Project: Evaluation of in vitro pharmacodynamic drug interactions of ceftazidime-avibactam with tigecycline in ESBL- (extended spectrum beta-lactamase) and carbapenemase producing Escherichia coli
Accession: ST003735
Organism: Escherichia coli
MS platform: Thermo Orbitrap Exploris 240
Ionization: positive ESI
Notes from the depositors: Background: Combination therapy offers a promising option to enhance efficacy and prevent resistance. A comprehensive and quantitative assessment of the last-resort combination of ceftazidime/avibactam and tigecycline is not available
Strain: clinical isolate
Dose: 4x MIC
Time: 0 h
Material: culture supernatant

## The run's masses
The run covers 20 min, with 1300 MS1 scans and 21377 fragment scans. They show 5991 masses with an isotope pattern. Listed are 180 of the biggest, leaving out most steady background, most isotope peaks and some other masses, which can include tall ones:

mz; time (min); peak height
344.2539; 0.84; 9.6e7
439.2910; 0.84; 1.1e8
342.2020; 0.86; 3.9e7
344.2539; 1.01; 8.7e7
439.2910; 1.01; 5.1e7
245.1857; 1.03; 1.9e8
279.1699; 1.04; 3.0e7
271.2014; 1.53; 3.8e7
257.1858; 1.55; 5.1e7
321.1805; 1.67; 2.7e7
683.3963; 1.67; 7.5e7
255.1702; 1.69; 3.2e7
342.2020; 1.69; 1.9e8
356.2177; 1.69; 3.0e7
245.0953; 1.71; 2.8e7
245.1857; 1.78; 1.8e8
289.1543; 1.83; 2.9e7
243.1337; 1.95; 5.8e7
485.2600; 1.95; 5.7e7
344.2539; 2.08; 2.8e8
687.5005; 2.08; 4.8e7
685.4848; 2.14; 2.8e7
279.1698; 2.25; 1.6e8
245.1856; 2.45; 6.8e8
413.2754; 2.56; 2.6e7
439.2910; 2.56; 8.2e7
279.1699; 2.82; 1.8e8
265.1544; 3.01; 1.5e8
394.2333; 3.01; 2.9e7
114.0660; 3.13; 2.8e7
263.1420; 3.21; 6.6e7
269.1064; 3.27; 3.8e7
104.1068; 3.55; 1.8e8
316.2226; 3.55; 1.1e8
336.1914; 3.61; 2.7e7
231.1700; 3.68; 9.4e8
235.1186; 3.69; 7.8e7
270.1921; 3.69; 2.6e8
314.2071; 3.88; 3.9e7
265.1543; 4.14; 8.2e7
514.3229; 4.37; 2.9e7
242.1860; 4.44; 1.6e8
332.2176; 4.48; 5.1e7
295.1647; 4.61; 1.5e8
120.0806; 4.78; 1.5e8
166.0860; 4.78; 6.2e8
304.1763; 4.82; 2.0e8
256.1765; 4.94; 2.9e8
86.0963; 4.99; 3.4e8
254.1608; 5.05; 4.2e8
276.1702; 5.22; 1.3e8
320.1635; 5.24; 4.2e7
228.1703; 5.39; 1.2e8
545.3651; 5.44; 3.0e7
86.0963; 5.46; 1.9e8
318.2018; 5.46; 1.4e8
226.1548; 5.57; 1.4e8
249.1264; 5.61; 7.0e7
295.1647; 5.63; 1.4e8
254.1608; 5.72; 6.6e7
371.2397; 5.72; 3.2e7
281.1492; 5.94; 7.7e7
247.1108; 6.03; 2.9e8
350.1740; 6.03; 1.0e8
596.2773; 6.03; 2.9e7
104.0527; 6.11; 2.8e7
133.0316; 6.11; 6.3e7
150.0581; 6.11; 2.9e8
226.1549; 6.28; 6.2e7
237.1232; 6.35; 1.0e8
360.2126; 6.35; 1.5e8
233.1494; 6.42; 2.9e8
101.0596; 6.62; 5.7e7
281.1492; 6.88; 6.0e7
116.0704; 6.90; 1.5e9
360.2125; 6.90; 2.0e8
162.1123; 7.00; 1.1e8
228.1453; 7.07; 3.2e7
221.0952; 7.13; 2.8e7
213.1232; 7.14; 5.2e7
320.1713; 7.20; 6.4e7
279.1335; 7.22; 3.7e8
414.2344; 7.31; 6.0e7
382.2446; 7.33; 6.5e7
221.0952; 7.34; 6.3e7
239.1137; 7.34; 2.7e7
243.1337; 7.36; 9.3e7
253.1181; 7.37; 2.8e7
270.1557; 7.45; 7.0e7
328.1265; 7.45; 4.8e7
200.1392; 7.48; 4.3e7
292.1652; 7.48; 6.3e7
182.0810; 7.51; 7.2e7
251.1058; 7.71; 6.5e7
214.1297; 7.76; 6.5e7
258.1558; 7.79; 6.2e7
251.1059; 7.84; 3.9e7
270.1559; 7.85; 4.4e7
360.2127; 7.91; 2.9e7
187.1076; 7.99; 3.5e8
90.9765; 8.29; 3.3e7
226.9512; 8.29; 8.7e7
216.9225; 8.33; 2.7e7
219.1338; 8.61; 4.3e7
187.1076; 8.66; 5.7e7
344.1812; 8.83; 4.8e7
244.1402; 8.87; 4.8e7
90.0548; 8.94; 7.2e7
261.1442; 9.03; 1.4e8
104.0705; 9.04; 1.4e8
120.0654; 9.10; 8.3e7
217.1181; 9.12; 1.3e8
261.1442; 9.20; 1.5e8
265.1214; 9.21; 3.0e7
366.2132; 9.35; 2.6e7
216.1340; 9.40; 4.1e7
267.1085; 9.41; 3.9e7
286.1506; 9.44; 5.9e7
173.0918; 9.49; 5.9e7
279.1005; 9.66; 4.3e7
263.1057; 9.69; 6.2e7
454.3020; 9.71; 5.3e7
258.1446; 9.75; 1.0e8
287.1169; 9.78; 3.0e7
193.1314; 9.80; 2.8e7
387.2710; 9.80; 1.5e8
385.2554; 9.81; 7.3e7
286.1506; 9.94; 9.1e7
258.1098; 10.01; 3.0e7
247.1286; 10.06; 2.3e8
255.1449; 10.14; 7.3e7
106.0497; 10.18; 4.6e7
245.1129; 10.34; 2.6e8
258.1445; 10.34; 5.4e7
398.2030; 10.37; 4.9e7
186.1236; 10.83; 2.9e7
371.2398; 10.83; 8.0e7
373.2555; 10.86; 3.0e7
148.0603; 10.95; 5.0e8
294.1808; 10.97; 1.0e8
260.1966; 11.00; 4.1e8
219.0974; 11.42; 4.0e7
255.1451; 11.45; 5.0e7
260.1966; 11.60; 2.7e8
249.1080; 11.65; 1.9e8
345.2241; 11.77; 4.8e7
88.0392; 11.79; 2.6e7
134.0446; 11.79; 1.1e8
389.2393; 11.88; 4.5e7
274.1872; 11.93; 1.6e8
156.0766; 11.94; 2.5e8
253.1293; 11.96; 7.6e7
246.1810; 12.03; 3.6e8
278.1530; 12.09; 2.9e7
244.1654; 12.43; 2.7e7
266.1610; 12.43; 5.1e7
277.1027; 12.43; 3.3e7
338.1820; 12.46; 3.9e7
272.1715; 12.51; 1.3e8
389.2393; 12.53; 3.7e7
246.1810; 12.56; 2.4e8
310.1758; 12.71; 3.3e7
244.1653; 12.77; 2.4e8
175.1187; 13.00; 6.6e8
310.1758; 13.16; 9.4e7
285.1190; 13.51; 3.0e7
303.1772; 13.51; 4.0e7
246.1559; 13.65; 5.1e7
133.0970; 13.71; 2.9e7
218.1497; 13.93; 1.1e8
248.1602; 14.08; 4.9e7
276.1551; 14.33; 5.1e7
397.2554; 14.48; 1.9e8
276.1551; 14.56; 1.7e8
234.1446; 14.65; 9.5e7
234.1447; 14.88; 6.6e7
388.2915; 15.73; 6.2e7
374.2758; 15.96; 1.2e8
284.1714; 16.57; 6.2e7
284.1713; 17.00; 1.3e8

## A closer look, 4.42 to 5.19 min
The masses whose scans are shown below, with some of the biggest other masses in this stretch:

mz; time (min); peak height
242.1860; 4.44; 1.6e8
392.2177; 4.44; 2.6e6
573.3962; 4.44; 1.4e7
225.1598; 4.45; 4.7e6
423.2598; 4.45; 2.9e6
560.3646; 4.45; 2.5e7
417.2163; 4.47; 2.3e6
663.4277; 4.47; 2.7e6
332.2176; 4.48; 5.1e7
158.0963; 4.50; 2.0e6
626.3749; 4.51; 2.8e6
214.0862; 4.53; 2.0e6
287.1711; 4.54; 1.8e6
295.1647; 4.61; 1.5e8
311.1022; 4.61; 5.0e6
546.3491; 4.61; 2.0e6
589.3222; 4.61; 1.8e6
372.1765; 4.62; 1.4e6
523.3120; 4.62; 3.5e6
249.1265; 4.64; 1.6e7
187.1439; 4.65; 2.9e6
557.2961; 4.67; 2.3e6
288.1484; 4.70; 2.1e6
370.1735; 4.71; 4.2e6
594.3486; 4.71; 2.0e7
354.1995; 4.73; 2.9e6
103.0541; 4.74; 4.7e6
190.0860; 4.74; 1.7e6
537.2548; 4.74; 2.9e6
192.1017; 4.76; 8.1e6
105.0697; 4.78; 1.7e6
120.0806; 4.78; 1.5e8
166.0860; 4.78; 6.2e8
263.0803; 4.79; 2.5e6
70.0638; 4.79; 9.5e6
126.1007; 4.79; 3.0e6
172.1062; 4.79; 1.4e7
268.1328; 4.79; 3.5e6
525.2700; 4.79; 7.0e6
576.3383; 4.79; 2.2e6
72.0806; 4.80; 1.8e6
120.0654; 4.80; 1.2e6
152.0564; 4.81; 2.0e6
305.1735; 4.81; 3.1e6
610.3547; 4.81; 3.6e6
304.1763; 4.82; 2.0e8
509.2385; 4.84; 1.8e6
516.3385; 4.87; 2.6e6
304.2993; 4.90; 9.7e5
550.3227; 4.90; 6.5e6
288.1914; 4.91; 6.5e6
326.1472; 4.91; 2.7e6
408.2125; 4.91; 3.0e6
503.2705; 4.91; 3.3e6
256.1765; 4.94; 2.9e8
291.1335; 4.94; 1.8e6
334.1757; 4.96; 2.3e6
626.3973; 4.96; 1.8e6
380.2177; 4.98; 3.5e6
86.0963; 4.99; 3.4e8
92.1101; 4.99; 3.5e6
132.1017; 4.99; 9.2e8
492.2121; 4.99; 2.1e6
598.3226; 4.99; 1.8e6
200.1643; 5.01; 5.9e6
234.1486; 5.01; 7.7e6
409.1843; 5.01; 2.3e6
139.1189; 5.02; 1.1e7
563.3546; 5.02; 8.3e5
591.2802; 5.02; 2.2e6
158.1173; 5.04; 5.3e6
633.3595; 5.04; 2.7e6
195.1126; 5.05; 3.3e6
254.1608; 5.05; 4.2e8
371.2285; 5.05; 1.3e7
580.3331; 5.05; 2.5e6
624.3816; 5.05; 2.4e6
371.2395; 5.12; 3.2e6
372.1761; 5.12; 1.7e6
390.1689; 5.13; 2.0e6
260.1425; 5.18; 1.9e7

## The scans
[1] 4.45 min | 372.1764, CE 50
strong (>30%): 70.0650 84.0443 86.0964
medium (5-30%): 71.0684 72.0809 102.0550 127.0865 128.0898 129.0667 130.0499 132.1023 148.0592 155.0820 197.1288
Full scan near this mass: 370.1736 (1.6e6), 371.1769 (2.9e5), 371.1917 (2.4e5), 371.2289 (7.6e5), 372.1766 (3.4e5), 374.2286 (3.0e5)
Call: Composition C16H26N3O7+; not identified further. Confidence 0.95.
Annotated peaks: m/z 70.0650 C4H8N+; m/z 72.0809 C4H10N+; m/z 84.0443 C4H6NO+; m/z 86.0964 C5H12N+; m/z 102.0550 C4H8NO2+; m/z 127.0865 C6H11N2O+; m/z 129.0667 C5H9N2O2+; m/z 130.0499 C5H8NO3+; m/z 132.1023 C6H14NO2+; m/z 155.0820 C7H11N2O2+; m/z 197.1288 C10H17N2O2+

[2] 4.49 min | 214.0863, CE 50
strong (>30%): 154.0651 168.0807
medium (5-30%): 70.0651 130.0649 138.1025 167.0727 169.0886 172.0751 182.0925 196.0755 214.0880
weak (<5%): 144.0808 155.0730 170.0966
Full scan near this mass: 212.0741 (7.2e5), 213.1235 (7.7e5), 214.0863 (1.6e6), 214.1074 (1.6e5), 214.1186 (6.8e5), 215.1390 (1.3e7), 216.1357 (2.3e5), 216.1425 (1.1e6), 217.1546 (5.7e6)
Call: Likely formula C13H11NO2 ([M+H]+, ion C13H12NO2+). Confidence 0.94.
Annotated peaks: m/z 130.0649 C9H8N+ loss of C4H4O2; m/z 144.0808 C10H10N+ loss of C3H2O2; m/z 154.0651 C11H8N+ loss of C2H4O2; m/z 167.0727 C12H9N+•; m/z 168.0807 C12H10N+ loss of CH2O2; m/z 172.0751 C11H10NO+ loss of C2H2O; m/z 196.0755 C13H10NO+ loss of H2O; m/z 214.0880 C13H12NO2+ (precursor)
Chance of each structure for C13H11NO2 [M+H]+: 5-(1H-indol-3-yl)penta-2,4-dienoic acid, O=C(O)C=CC=Cc1c[nH]c2ccccc12, p=0.07; 2-(3H-pyrrolo[1,2-a]indol-3-yl)acetic acid, O=C(O)CC1C=Cn2c1cc1ccccc12, p=0.05; something else, p=0.88

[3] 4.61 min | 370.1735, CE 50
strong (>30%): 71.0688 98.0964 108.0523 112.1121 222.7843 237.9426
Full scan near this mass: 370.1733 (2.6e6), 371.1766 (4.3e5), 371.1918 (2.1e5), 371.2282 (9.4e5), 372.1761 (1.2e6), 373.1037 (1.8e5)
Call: Likely formula C15H29N3O5 ([M+K]+, ion C15H29KN3O5+). Confidence 0.93. Class: Carboxylic acids and derivatives. Another ion of the same compound would help confirm this.
Annotated peaks: m/z 98.0964 C6H12N+; m/z 112.1121 C7H14N+

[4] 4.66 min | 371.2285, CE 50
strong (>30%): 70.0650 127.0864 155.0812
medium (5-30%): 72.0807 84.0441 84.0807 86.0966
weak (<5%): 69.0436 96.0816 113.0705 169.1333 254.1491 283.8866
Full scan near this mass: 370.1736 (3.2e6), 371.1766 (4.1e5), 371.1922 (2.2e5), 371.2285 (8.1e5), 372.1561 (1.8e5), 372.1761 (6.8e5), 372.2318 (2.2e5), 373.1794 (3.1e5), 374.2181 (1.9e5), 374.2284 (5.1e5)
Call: Likely formula C17H30N4O5 ([M+H]+, ion C17H31N4O5+). Confidence 0.99. Class: Polypeptides.
Annotated peaks: m/z 70.0650 C4H8N+; m/z 72.0807 C4H10N+; m/z 84.0441 C4H6NO+; m/z 84.0807 C5H10N+; m/z 86.0966 C5H12N+; m/z 96.0816 C6H10N+; m/z 127.0864 C6H11N2O+; m/z 155.0812 C7H11N2O2+; m/z 169.1333 C9H17N2O+
Chance of each structure for C17H30N4O5 [M+H]+: CC(C)C(NC(=O)C(NC(=O)C1CCCN1C(=O)CN)C(C)C)C(=O)O (in silico), p=0.22; something else, p=0.78

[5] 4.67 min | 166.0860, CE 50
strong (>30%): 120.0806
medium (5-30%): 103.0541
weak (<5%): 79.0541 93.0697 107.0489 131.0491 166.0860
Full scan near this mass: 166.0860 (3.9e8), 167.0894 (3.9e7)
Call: Neutral formula C9H11NO2 ([M+H]+); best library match Phenylalanine, SMILES C(=O)(O)C(N)Cc1ccccc1. No standard was run, so an isomer is possible. Compound class: Organic acids and derivatives > Carboxylic acids and derivatives.
Annotated peaks: m/z 79.0541 C6H7+ loss of C3H5NO2; m/z 93.0697 C7H9+ loss of C2H3NO2; m/z 103.0541 C8H7+ loss of CH5NO2; m/z 107.0489 C7H7O+ loss of C2H5NO; m/z 120.0806 C8H10N+ loss of CH2O2; m/z 131.0491 C9H7O+ loss of H2O + NH3; m/z 166.0860 C9H12NO2+ (precursor)

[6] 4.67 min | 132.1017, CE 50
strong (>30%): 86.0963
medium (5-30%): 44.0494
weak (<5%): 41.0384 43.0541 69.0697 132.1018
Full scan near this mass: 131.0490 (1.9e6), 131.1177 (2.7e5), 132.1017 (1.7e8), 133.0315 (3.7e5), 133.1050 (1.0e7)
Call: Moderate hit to Leucine, CC(C)CC(N)C(=O)O; C6H13NO2 as [M+H]+. The formula is firmer than the structure. The spectrum does not separate it from Norleucine (CCCCC(N)C(=O)O). Belongs to Organic acids and derivatives > Carboxylic acids and derivatives.
Annotated peaks: m/z 41.0384 C3H5+ loss of C3H9NO2; m/z 43.0541 C3H7+ loss of C3H7NO2; m/z 44.0494 C2H6N+ loss of C4H8O2; m/z 69.0697 C5H9+ loss of CH5NO2; m/z 86.0963 C5H12N+ loss of CH2O2; m/z 132.1018 C6H14NO2+ (precursor)

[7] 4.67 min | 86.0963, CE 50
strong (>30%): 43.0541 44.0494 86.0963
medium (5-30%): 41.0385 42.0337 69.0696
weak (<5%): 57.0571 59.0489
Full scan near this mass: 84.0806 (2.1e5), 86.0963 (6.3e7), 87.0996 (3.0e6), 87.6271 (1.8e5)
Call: Appears at about the same time as scan 6, which has this ion among its fragments, so it may be a piece broken off in the ion source. Going by this scan only: Composition C5H12N+; not identified further. Possibly formed in the source. Confidence 1.00.
Annotated peaks: m/z 41.0385 C3H5+ loss of C2H7N; m/z 42.0337 C2H4N+ loss of C3H8; m/z 43.0541 C3H7+ loss of C2H5N; m/z 44.0494 C2H6N+ loss of C3H6; m/z 69.0696 C5H9+ loss of NH3; m/z 86.0963 C5H12N+ (precursor)

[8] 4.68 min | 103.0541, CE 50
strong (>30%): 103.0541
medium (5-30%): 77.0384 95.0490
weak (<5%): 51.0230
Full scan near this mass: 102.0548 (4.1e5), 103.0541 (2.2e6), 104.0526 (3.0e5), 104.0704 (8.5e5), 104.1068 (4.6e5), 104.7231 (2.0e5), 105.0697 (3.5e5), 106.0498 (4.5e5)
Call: Elutes with scan 5, which has this ion among its fragments, so it may be a piece broken off in the ion source. Going by this scan only: Composition C8H7+; not identified further. Confidence 1.00.
Annotated peaks: m/z 77.0384 C6H5+ loss of C2H2; m/z 103.0541 C8H7+ (precursor)

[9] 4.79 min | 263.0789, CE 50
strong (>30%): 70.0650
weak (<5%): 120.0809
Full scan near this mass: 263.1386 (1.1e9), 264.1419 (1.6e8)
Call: Composition C11H16KN2O3+; not identified further. Another ion of the same compound would help confirm this. Confidence 0.94.
Annotated peaks: m/z 70.0650 C4H8N+

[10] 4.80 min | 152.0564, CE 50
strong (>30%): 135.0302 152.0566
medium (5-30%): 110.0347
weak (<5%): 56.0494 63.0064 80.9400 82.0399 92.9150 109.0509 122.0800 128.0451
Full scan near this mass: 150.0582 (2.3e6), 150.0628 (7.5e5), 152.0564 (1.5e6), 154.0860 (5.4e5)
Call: Composition C5H6N5O+; not identified further. Confidence 1.00.
Annotated peaks: m/z 82.0399 C3H4N3+ loss of C2H2N2O; m/z 109.0509 C4H5N4+ loss of HNCO; m/z 110.0347 C4H4N3O+ loss of CH2N2; m/z 135.0302 C5H3N4O+ loss of NH3; m/z 152.0566 C5H6N5O+ (precursor)

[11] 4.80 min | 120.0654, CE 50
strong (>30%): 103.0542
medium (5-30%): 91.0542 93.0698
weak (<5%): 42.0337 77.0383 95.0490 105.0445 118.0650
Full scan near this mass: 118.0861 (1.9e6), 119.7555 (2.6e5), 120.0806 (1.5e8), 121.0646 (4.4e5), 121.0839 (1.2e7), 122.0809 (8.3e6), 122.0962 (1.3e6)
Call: Composition C4H10NO3+; not identified further. This scan alone may not settle the call. The spectrum may be mixed.

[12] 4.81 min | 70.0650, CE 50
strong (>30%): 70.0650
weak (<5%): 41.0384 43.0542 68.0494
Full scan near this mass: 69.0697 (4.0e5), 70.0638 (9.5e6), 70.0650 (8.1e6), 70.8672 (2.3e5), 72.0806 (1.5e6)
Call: Composition C4H8N+; not identified further. Confidence 0.99.
Annotated peaks: m/z 41.0384 C3H5+ loss of CH3N; m/z 43.0542 C3H7+ loss of HCN; m/z 70.0650 C4H8N+ (precursor)

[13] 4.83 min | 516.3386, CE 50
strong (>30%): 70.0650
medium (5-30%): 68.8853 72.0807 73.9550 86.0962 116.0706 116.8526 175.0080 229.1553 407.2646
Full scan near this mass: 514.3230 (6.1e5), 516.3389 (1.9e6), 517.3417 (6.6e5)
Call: Fragments with one fitting formula: 116.0706 C5H10NO2+, 86.0962 C5H12N+, 72.0807 C4H10N+, 70.0650 C4H8N+. Commonly read as 70.0650 (proline immonium), though other structures fit. Formula candidates: C23H50NO11+, score 0.09.

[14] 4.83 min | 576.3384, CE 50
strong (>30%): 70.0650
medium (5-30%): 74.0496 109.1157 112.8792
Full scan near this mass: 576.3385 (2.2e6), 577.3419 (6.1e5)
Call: Tentative composition C29H46N5O7+. This scan alone may not settle the call. Confidence 0.79.
Annotated peaks: m/z 70.0650 C4H8N+

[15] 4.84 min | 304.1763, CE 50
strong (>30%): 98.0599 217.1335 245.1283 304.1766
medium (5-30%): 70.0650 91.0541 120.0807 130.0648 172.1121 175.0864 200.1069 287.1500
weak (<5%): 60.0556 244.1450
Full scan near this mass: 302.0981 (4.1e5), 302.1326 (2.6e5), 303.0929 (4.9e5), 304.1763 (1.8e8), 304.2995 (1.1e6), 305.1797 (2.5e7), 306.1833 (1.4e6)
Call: [M+H]+ of C15H21N5O2; probably N=C(N)NCCCC1NC(=O)C(Cc2ccccc2)NC1=O or a near isomer. Confidence 0.77. Class: Carboxylic acids and derivatives.
Annotated peaks: m/z 70.0650 C4H8N+; m/z 91.0541 C7H7+; m/z 98.0599 C5H8NO+; m/z 120.0807 C8H10N+; m/z 130.0648 C9H8N+; m/z 172.1121 C12H14N+; m/z 175.0864 C10H11N2O+; m/z 200.1069 C13H14NO+; m/z 217.1335 C13H17N2O+ loss of C2H5N3O; m/z 244.1450 C14H18N3O+ loss of CH4N2O; m/z 245.1283 C14H17N2O2+ loss of CH5N3; m/z 287.1500 C15H19N4O2+ loss of NH3; m/z 304.1766 C15H22N5O2+ (precursor)

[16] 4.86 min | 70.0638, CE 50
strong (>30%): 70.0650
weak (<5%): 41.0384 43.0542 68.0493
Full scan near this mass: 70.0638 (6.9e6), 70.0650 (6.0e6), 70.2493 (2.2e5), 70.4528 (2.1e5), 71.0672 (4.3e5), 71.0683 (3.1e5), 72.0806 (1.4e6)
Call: Tentative composition C4H8N+. Confidence 0.88.
Annotated peaks: m/z 41.0384 C3H5+ loss of CH3N; m/z 43.0542 C3H7+ loss of HCN; m/z 70.0650 C4H8N+ (precursor)

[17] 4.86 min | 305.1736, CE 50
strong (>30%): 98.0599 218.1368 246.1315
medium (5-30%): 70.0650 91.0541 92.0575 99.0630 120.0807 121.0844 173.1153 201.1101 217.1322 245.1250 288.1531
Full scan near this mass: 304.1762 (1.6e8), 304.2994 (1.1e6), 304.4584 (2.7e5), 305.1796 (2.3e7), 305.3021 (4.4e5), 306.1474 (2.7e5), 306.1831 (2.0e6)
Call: Fragments with one fitting formula: 120.0807 C8H10N+, 98.0599 C5H8NO+, 91.0541 C7H7+, 70.0650 C4H8N+. Commonly read as 91.0541 (benzyl or tropylium), though other structures fit. The spectrum may be mixed.

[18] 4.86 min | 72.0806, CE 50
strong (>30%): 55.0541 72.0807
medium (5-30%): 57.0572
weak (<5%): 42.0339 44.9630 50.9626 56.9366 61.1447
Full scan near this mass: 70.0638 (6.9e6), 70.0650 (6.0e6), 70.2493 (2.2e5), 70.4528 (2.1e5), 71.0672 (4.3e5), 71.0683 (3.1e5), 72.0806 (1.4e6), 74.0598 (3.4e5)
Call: Composition C4H10N+; not identified further. Possibly formed in the source. Confidence 1.00.
Annotated peaks: m/z 55.0541 C4H7+ loss of NH3; m/z 72.0807 C4H10N+ (precursor)

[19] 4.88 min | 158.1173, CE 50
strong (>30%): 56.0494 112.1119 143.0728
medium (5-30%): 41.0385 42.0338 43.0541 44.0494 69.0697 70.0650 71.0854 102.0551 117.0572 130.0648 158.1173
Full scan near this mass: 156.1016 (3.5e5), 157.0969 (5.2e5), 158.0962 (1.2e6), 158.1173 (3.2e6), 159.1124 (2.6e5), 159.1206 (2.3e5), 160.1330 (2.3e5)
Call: Likely formula C8H15NO2 ([M+H]+, ion C8H16NO2+). Confidence 0.73. Class: Carboxylic acids and derivatives.
Annotated peaks: m/z 41.0385 C3H5+; m/z 42.0338 C2H4N+; m/z 43.0541 C3H7+; m/z 44.0494 C2H6N+; m/z 56.0494 C3H6N+; m/z 69.0697 C5H9+ loss of C3H7NO2; m/z 70.0650 C4H8N+ loss of C4H8O2; m/z 71.0854 C5H11+ loss of C3H5NO2; m/z 102.0551 C4H8NO2+ loss of C4H8; m/z 112.1119 C7H14N+ loss of CH2O2; m/z 158.1173 C8H16NO2+ (precursor)

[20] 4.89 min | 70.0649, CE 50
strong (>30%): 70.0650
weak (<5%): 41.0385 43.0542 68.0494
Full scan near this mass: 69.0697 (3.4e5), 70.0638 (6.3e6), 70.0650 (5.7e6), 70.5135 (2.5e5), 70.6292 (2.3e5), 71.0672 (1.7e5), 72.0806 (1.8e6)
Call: Composition C4H8N+; not identified further. Confidence 0.99. The spectrum may be mixed.
Annotated peaks: m/z 41.0385 C3H5+ loss of CH3N; m/z 43.0542 C3H7+ loss of HCN; m/z 70.0650 C4H8N+ (precursor)

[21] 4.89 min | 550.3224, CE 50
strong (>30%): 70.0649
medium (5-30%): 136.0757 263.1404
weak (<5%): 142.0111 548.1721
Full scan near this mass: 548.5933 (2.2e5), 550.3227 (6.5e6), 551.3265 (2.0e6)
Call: Fragments with one fitting formula: 136.0757 C8H10NO+, 70.0649 C4H8N+. Commonly read as 70.0649 (proline immonium), though other structures fit.

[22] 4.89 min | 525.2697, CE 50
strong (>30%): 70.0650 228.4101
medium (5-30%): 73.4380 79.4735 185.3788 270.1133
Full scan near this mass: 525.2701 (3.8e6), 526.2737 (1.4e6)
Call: Tentative composition C28H37N4O6+. Much of the strong signal is not assigned to this ion.

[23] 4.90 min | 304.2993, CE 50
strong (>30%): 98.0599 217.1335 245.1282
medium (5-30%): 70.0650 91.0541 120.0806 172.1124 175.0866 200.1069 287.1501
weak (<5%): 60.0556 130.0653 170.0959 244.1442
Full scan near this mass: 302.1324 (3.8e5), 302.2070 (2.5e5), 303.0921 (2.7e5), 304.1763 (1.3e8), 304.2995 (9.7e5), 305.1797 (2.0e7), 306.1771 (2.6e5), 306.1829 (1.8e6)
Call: Tentative composition C21H38N+. Much of the strong signal is not assigned to this ion. The spectrum may be mixed.

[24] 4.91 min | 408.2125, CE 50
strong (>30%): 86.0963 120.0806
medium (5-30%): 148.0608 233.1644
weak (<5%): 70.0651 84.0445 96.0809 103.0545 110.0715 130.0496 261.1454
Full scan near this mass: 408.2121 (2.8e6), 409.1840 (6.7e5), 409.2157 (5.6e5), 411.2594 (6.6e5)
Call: Likely formula C20H29N3O6 ([M+H]+, ion C20H30N3O6+). Confidence 0.97. Class: Polypeptides.
Annotated peaks: m/z 86.0963 C5H12N+; m/z 120.0806 C8H10N+; m/z 148.0608 C5H10NO4+; m/z 233.1644 C14H21N2O+
Chance of each structure for C20H29N3O6 [M+H]+: Leu-Phe-Glu, CC(C)CC(N)C(=O)NC(Cc1ccccc1)C(=O)NC(CCC(=O)O)C(=O)O, p=0.28; Ile-Phe-Glu, CCC(C)C(N)C(=O)NC(Cc1ccccc1)C(=O)NC(CCC(=O)O)C(=O)O, p=0.17; something else, p=0.55

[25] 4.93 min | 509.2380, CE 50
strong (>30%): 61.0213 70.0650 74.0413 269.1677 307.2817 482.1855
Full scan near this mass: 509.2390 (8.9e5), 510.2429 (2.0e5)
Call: Tentative composition C27H33N4O6+. Another ion of the same compound would help confirm this. Much of the strong signal is not assigned to this ion.

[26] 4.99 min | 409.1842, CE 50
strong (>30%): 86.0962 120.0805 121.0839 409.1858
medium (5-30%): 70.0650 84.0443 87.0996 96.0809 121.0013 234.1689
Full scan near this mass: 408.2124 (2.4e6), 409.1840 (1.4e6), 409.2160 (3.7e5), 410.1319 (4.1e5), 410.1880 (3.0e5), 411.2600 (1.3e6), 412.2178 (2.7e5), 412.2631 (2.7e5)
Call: This mass peaks at the same time as that of scan 4, and together they fit one molecule, C17H30N4O5, as [M+H]+ there and [M+K]+ here. The ion is then C17H30KN4O5+.
Annotated peaks: m/z 70.0650 C4H8N+; m/z 84.0443 C4H6NO+; m/z 86.0962 C5H12N+; m/z 96.0809 C6H10N+; m/z 120.0805 C8H10N+; m/z 409.1858 C17H30KN4O5+ (precursor)

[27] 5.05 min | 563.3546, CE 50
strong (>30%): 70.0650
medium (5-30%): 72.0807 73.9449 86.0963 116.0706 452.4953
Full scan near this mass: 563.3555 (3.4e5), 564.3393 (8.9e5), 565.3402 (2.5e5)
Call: Fragments with one fitting formula: 116.0706 C5H10NO2+, 86.0963 C5H12N+, 72.0807 C4H10N+, 70.0650 C4H8N+. Commonly read as 86.0963 (leucine or isoleucine immonium), 70.0650 (proline immonium), though other structures fit.

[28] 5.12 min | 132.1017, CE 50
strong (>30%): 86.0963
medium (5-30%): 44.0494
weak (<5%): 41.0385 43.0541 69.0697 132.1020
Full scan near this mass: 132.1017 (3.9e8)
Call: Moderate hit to Leucine, CC(C)CC(N)C(=O)O; C6H13NO2 as [M+H]+. The formula is firmer than the structure. The isomer Norleucine (CCCCC(N)C(=O)O) fits about as well. Belongs to Carboxylic acids and derivatives.
Annotated peaks: m/z 41.0385 C3H5+ loss of C3H9NO2; m/z 43.0541 C3H7+ loss of C3H7NO2; m/z 44.0494 C2H6N+ loss of C4H8O2; m/z 69.0697 C5H9+ loss of CH5NO2; m/z 86.0963 C5H12N+ loss of CH2O2; m/z 132.1020 C6H14NO2+ (precursor)

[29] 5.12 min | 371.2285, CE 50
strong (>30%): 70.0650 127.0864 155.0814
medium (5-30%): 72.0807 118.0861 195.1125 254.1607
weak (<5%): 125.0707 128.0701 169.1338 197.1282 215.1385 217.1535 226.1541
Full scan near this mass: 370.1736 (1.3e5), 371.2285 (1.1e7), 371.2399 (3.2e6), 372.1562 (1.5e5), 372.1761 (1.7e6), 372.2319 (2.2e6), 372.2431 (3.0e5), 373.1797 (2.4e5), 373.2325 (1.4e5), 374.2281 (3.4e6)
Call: Likely formula C17H30N4O5 ([M+H]+, ion C17H31N4O5+). Confidence 0.99. Class: Polypeptides.
Annotated peaks: m/z 70.0650 C4H8N+; m/z 72.0807 C4H10N+; m/z 118.0861 C5H12NO2+; m/z 127.0864 C6H11N2O+; m/z 155.0814 C7H11N2O2+; m/z 195.1125 C10H15N2O2+
Chance of each structure for C17H30N4O5 [M+H]+: CC(C)C(NC(=O)C(NC(=O)C1CCCN1C(=O)CN)C(C)C)C(=O)O (in silico), p=0.22; something else, p=0.78

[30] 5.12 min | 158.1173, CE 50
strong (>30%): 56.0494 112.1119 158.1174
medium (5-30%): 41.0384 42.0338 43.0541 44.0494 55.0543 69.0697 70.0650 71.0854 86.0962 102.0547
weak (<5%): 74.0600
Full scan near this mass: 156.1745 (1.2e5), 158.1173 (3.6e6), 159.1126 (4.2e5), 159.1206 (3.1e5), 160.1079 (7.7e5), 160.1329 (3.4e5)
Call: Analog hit: tert-leucine | CC(C)(C)C(N)C(=O)O | [M+H]+ | delta +26.0157 | +C2H2. Ion C8H16NO2+, neutral C8H15NO2. Probably C2H2 more (two carbons and a double bond); the site is not known. The scaffold is a hypothesis.
Annotated peaks: m/z 41.0384 C3H5+; m/z 42.0338 C2H4N+; m/z 44.0494 C2H6N+; m/z 56.0494 C3H6N+; m/z 69.0697 C5H9+ loss of C3H7NO2; m/z 70.0650 C4H8N+ loss of C4H8O2; m/z 86.0962 C5H12N+ loss of C3H4O2; m/z 112.1119 C7H14N+ loss of CH2O2; m/z 158.1174 C8H16NO2+ (precursor)

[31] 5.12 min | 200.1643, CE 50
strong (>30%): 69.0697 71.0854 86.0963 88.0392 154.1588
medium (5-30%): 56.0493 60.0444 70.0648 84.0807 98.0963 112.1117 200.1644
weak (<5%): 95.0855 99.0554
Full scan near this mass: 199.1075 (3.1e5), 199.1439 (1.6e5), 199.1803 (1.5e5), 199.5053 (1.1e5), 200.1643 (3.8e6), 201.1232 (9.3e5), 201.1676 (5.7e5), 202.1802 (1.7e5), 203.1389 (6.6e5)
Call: Likely formula C11H21NO2 ([M+H]+, ion C11H22NO2+). Confidence 0.74.
Annotated peaks: m/z 56.0493 C3H6N+; m/z 60.0444 C2H6NO+; m/z 69.0697 C5H9+; m/z 70.0648 C4H8N+; m/z 71.0854 C5H11+; m/z 84.0807 C5H10N+; m/z 86.0963 C5H12N+; m/z 88.0392 C3H6NO2+; m/z 98.0963 C6H12N+; m/z 112.1117 C7H14N+ loss of C4H8O2; m/z 154.1588 C10H20N+ loss of CH2O2; m/z 200.1644 C11H22NO2+ (precursor)

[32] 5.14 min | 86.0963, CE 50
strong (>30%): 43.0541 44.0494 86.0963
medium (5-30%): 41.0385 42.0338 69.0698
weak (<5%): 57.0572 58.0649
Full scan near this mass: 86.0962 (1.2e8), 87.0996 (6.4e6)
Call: This mass peaks at the same time as that of scan 6, which has this ion among its fragments, so it may be a piece formed before the scan. Without that clue: Composition C5H12N+; not identified further. Possibly formed in the source. Confidence 1.00.
Annotated peaks: m/z 41.0385 C3H5+ loss of C2H7N; m/z 42.0338 C2H4N+ loss of C3H8; m/z 43.0541 C3H7+ loss of C2H5N; m/z 44.0494 C2H6N+ loss of C3H6; m/z 69.0698 C5H9+ loss of NH3; m/z 86.0963 C5H12N+ (precursor)

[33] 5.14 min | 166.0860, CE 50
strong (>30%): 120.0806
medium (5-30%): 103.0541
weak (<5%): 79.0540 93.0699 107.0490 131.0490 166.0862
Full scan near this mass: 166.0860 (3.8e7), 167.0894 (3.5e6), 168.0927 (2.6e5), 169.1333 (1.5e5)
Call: C9H11NO2, seen as [M+H]+. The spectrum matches Phenylalanine, NC(Cc1ccccc1)C(=O)O (MSI level 2). (Carboxylic acids and derivatives).
Annotated peaks: m/z 79.0540 C6H7+ loss of C3H5NO2; m/z 93.0699 C7H9+ loss of C2H3NO2; m/z 103.0541 C8H7+ loss of CH5NO2; m/z 107.0490 C7H7O+ loss of C2H5NO; m/z 120.0806 C8H10N+ loss of CH2O2; m/z 131.0490 C9H7O+ loss of H2O + NH3; m/z 166.0862 C9H12NO2+ (precursor)

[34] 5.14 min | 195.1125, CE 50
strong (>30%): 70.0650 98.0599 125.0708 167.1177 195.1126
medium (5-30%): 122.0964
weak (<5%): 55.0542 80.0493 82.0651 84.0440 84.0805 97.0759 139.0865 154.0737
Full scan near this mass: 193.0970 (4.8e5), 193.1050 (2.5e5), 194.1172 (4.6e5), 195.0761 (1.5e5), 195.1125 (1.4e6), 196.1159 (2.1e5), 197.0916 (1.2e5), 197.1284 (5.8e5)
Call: Elutes with scan 29, whose fragments include this mass, so it may be a piece broken off in the ion source. Without that clue: Composition C10H15N2O2+; not identified further. Confidence 1.00. Class: Carboxylic acids and derivatives.
Annotated peaks: m/z 70.0650 C4H8N+; m/z 84.0440 C4H6NO+; m/z 97.0759 C5H9N2+ loss of C5H6O2; m/z 98.0599 C5H8NO+ loss of C5H7NO; m/z 122.0964 C8H12N+ loss of C2H3NO2; m/z 125.0708 C6H9N2O+ loss of C4H6O; m/z 139.0865 C7H11N2O+ loss of C3H4O; m/z 167.1177 C9H15N2O+ loss of CO; m/z 195.1126 C10H15N2O2+ (precursor)

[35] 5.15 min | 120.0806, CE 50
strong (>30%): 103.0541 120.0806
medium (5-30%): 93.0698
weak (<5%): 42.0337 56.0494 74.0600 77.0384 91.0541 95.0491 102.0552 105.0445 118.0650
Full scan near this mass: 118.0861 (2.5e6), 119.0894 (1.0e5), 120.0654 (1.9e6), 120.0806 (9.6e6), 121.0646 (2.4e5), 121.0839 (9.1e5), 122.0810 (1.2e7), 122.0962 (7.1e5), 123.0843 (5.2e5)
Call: This mass peaks at the same time as that of scan 5, whose fragments include this mass, so it may be a piece broken off in the ion source. Going by this scan only: Composition C8H10N+; not identified further. Possibly formed in the source. Confidence 1.00.
Annotated peaks: m/z 56.0494 C3H6N+ loss of C5H4; m/z 77.0384 C6H5+ loss of C2H5N; m/z 91.0541 C7H7+ loss of CH3N; m/z 93.0698 C7H9+ loss of HCN; m/z 103.0541 C8H7+ loss of NH3; m/z 120.0806 C8H10N+ (precursor)

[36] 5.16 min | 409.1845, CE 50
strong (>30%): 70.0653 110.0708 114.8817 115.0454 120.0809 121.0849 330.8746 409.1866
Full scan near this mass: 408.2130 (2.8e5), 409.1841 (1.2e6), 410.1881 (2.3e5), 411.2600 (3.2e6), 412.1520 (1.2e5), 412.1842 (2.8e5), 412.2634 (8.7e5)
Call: This mass peaks at the same time as that of scan 4, and together they fit one molecule, C17H30N4O5, as [M+H]+ there and [M+K]+ here. The ion is then C17H30KN4O5+.
Annotated peaks: m/z 70.0653 C4H8N+; m/z 110.0708 C5H8N3+; m/z 120.0809 C8H10N+; m/z 409.1866 C17H30KN4O5+ (precursor)

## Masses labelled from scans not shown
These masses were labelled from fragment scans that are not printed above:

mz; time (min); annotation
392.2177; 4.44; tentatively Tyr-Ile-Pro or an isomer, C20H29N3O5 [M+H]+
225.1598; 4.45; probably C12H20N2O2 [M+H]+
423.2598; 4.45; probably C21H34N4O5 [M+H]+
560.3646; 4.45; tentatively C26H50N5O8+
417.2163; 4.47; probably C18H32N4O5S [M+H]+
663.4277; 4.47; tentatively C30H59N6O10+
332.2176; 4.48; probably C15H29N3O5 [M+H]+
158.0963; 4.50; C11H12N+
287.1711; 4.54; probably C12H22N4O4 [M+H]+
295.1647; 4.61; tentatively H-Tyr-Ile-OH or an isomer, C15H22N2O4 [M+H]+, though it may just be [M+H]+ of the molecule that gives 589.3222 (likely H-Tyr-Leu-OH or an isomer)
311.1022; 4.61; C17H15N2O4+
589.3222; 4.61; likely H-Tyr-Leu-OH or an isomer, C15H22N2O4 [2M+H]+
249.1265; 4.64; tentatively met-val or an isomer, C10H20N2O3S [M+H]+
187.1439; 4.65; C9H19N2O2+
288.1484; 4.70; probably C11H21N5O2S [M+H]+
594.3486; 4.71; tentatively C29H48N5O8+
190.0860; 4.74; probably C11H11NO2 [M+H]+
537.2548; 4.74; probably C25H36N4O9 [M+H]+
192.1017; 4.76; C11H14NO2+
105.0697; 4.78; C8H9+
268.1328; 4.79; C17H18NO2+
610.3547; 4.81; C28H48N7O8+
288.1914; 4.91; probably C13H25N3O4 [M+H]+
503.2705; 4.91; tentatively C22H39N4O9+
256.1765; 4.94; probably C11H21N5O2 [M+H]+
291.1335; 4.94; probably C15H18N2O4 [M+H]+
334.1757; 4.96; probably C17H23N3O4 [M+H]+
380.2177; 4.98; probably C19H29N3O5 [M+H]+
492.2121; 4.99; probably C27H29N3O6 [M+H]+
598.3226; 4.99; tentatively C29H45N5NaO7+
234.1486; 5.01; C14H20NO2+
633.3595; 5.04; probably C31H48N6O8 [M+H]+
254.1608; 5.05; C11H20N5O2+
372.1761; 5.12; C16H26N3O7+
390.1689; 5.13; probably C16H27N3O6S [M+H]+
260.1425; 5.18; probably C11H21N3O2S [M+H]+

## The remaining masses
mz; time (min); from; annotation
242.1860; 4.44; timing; probably [M+NH4]+ of the molecule that gives 225.1598 (C12H20N2O2)
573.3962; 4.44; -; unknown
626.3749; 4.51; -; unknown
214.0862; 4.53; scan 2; probably C13H11NO2 [M+H]+
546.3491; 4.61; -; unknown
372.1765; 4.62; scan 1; C16H26N3O7+
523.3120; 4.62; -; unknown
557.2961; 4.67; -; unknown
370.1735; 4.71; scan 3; probably C15H29N3O5 [M+K]+
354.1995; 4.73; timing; probably [M+Na]+ of the molecule that gives 370.1735 (C15H29N3O5)
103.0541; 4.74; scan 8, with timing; C8H7+, probably an in-source fragment of the molecule that gives 166.0860 (putatively Phenylalanine)
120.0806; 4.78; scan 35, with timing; C8H10N+, probably an in-source fragment of the molecule that gives 166.0860 (putatively Phenylalanine)
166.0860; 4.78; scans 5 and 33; putatively Phenylalanine, C9H11NO2 [M+H]+
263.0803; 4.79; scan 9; probably C11H16KN2O3+
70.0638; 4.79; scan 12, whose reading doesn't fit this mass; unknown
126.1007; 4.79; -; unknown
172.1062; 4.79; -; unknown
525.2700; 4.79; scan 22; tentatively C28H37N4O6+ (the spectrum may be mixed)
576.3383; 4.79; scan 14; tentatively C29H46N5O7+
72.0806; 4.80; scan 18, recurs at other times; C4H10N+ (perhaps background, or a peak's tail)
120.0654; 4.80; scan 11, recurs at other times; probably C4H10NO3+ (the spectrum may be mixed) (perhaps background, or a peak's tail)
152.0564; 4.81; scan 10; C5H6N5O+
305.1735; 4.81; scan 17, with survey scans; probably an isotope peak of 304.1763
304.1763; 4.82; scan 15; likely N=C(N)NCCCC1NC(=O)C(Cc2ccccc2)NC1=O or an isomer, C15H21N5O2 [M+H]+
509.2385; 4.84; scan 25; tentatively C27H33N4O6+ (the spectrum may be mixed)
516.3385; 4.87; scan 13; unknown
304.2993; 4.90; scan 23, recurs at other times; tentatively C21H38N+ (the spectrum may be mixed) (perhaps background, or a peak's tail)
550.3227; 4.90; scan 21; unknown
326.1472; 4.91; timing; probably [M+K]+ of the molecule that gives 288.1914 (C13H25N3O4)
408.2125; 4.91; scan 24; probably C20H29N3O6 [M+H]+
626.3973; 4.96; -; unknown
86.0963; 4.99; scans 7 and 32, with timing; C5H12N+, probably an in-source fragment of the molecule that gives 132.1017 (tentatively Leucine or an isomer)
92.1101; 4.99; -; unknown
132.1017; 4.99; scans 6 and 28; tentatively Leucine or an isomer, C6H13NO2 [M+H]+
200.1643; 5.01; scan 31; probably C11H21NO2 [M+H]+
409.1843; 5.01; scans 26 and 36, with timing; probably [M+K]+ of the molecule that gives 371.2285 (C17H30N4O5)
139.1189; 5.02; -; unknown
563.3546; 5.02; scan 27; unknown
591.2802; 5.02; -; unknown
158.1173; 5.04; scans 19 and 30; probably C8H15NO2 [M+H]+
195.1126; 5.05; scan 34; C10H15N2O2+
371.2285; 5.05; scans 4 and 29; probably C17H30N4O5 [M+H]+
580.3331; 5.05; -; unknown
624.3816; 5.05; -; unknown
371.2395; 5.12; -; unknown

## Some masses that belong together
- At 4.45 min, 2 masses probably come from one molecule, C12H20N2O2: 225.1598 [M+H]+ and 242.1860 [M+NH4]+.
- At 4.71 min, 2 masses probably come from one molecule, C15H29N3O5: 370.1735 [M+K]+ and 354.1995 [M+Na]+.
- At 4.78 min, 3 masses probably come from one molecule, putatively Phenylalanine (C9H11NO2): 166.0860 [M+H]+, 103.0541 fragment and 120.0806 fragment.
- At 4.91 min, 2 masses probably come from one molecule, C13H25N3O4: 288.1914 [M+H]+ and 326.1472 [M+K]+.
- At 4.99 min, 2 masses probably come from one molecule, tentatively Leucine or an isomer (C6H13NO2): 132.1017 [M+H]+ and 86.0963 fragment.
- At 5.05 min, 2 masses probably come from one molecule, C17H30N4O5: 371.2285 [M+H]+ and 409.1843 [M+K]+.